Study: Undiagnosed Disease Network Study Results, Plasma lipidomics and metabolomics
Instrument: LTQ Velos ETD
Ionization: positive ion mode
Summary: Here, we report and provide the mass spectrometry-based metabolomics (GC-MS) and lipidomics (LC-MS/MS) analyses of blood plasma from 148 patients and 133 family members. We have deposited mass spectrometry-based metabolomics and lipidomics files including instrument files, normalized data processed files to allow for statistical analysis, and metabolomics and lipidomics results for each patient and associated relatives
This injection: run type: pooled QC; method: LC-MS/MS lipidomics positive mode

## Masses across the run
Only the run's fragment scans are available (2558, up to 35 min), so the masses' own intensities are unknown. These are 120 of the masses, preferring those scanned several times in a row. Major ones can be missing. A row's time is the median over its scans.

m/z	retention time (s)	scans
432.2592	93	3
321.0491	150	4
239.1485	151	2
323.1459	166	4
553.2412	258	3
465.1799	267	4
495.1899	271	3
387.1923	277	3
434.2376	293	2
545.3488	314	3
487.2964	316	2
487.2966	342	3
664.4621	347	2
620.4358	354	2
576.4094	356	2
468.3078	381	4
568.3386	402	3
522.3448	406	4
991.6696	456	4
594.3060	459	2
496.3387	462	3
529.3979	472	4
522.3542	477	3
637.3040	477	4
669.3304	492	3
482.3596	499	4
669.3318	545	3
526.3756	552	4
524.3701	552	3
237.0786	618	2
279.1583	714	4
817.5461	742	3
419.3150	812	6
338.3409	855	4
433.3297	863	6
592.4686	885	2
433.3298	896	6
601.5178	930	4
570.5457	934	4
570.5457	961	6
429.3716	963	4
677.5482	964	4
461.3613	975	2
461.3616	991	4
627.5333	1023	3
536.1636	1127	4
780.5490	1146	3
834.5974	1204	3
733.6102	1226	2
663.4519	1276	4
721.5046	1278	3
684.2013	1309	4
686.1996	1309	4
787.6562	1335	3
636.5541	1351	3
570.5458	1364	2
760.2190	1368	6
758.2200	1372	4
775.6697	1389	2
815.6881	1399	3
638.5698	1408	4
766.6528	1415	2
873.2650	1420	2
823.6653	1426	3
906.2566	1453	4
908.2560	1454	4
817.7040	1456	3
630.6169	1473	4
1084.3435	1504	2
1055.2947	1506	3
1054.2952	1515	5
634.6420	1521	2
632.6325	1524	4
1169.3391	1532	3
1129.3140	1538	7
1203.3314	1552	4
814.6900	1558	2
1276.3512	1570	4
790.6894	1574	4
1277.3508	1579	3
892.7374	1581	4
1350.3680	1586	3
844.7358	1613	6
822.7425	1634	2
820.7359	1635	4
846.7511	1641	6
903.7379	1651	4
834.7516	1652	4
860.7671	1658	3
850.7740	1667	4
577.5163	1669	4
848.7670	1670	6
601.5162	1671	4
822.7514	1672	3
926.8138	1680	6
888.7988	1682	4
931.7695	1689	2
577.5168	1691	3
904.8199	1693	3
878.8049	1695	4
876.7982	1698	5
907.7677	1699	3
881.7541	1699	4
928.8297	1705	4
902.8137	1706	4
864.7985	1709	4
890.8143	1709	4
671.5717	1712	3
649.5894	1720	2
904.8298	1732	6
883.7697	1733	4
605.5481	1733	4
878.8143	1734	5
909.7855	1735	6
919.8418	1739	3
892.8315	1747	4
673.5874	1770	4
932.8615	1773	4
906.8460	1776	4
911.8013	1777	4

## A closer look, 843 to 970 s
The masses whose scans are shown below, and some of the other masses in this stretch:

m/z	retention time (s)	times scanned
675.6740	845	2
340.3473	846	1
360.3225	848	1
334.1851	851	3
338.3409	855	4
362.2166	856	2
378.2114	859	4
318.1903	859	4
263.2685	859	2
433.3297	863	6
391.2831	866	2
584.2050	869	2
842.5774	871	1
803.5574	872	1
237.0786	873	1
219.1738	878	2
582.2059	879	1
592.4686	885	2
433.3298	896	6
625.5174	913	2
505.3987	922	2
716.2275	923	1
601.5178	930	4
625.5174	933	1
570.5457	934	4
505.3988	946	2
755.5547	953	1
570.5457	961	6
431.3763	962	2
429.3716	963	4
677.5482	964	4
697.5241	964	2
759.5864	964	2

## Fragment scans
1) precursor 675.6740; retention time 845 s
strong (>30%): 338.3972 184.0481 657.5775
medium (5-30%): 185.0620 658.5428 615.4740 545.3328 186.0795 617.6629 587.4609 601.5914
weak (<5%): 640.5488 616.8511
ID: Composition C44H87N2O2+; not identified further. This scan alone may not settle the call. Much of the strong signal is not assigned to this ion.

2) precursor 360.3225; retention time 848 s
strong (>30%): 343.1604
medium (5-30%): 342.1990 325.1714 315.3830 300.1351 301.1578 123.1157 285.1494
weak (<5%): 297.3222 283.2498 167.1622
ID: Composition C22H43NNaO+; not identified further. Another ion of the same compound would help confirm this.

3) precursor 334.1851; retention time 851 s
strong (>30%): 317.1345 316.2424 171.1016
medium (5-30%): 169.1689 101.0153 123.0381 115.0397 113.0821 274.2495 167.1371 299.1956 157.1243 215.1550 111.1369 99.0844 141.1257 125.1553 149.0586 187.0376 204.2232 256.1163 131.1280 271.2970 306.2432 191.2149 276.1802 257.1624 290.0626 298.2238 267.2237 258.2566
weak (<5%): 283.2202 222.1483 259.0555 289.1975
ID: Low-mass fragments fit 171.1016 C9H15O3+, 169.1689 C10H21N2+, 113.0821 C4H9N4+.

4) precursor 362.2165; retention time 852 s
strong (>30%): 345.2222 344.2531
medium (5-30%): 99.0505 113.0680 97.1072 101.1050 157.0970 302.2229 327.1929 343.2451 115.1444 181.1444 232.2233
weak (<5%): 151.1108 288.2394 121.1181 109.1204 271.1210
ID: Composition C17H32NO7+; not identified further. This scan alone may not settle the call.

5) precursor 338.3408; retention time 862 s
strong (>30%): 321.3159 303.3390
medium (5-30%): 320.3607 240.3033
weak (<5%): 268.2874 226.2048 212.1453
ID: Tentative composition C22H44NO+.

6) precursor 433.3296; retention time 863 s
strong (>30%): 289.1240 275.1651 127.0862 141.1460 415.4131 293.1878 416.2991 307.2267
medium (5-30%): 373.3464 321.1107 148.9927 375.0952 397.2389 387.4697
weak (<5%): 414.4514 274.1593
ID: Tentative composition C27H45O4+. This scan alone may not settle the call. Much of the strong signal is not assigned to this ion.

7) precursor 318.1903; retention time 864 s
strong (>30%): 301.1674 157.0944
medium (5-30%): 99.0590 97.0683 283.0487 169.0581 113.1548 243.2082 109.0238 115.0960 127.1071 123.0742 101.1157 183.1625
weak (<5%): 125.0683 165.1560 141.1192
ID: Tentative composition C15H28NO6+. This scan alone may not settle the call.

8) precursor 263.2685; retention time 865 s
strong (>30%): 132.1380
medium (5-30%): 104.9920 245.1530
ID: Tentative composition C14H35N2O2+. (p = 0.74).
Peak assignments:
132.1380 C7H18NO+

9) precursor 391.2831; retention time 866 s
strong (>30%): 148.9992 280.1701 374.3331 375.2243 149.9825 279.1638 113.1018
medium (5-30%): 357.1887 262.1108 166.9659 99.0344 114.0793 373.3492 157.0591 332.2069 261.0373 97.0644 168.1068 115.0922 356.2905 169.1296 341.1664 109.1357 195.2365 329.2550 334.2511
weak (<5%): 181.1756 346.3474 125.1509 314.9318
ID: Tentative composition C24H39O4+. Much of the strong signal is not assigned to this ion.

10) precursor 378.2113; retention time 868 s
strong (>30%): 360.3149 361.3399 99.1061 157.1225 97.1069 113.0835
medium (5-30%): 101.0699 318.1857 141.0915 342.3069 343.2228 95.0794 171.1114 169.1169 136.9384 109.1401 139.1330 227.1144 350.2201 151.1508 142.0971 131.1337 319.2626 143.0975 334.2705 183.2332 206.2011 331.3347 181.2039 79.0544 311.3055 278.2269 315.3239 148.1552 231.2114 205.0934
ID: Low-mass fragments fit 157.1225 C9H17O2+, 148.1552 C5H18N5+, 79.0544 C6H7+.

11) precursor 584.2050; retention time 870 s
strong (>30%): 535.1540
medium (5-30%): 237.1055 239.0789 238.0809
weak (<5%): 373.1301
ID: Tentative formulas, best first: C29H34N3O8S+ 0.09.

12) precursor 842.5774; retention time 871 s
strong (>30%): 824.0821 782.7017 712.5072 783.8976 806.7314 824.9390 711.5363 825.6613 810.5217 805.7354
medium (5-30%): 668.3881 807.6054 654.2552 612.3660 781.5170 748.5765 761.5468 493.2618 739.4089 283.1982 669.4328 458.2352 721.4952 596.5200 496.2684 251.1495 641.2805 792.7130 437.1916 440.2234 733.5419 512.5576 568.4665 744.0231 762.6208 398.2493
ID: Tentative composition C50H76N5O6+. Another ion of the same compound would help confirm this.

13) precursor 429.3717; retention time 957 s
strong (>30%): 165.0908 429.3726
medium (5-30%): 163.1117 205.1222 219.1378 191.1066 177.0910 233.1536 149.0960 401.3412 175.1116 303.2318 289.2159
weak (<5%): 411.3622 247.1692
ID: Composition C29H49O2+; not identified further. (p = 0.98).
Peak assignments:
429.3726 C29H49O2+ (precursor)
411.3622 C29H47O+
401.3412 C27H45O2+
303.2318 C20H31O2+
289.2159 C19H29O2+
247.1692 C16H23O2+
233.1536 C15H21O2+
219.1378 C14H19O2+
205.1222 C13H17O2+
191.1066 C12H15O2+
177.0910 C11H13O2+
175.1116 C12H15O+
165.0908 C10H13O2+
163.1117 C11H15O+
149.0960 C10H13O+

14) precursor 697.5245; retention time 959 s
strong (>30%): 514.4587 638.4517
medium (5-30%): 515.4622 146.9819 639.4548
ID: [M+Na]+ of SM 32:1;O2, C37H75N2O6P. (p = 0.96).
Peak assignments:
638.4517 C34H66NNaO6P+
146.9819 C2H5NaO4P+

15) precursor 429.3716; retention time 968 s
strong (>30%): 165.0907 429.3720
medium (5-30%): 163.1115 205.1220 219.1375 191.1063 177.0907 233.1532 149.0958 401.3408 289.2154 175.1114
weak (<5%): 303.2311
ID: Composition C29H49O2+; not identified further. (p = 0.95).
Peak assignments:
429.3720 C29H49O2+ (precursor)
401.3408 C27H45O2+
303.2311 C20H31O2+
289.2154 C19H29O2+
233.1532 C15H21O2+
219.1375 C14H19O2+
205.1220 C13H17O2+
191.1063 C12H15O2+
177.0907 C11H13O2+
175.1114 C12H15O+
165.0907 C10H13O2+
163.1115 C11H15O+
149.0958 C10H13O+

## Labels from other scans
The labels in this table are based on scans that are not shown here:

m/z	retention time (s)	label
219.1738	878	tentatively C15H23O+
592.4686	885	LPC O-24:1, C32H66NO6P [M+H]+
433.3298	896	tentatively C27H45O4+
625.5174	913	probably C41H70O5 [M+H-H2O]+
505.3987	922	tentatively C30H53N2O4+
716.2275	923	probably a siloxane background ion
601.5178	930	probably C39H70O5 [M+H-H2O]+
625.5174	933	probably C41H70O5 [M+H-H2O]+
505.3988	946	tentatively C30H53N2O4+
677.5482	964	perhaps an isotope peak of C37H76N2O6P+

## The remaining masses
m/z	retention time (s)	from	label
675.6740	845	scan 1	probably C44H87N2O2+ (the spectrum may be mixed)
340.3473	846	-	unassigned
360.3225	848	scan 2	probably C22H43NNaO+
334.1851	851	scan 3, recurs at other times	unassigned (perhaps background, or a peak's tail)
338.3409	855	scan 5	tentatively C22H44NO+
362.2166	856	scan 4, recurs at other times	probably C17H32NO7+ (perhaps background, or a peak's tail)
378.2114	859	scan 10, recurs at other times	unassigned (perhaps background, or a peak's tail)
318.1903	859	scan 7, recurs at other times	tentatively C15H28NO6+ (perhaps background, or a peak's tail)
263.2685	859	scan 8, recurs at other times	tentatively C14H35N2O2+ (perhaps background, or a peak's tail)
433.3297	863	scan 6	tentatively C27H45O4+ (the spectrum may be mixed)
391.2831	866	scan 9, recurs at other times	tentatively C24H39O4+ (the spectrum may be mixed) (perhaps background, or a peak's tail)
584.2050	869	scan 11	unassigned
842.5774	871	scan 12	tentatively C50H76N5O6+
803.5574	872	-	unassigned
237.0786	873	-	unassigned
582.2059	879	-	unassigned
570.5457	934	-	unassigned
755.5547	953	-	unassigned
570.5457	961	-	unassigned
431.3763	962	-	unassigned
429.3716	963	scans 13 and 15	C29H49O2+
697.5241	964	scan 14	SM 32:1;O2, C37H75N2O6P [M+Na]+
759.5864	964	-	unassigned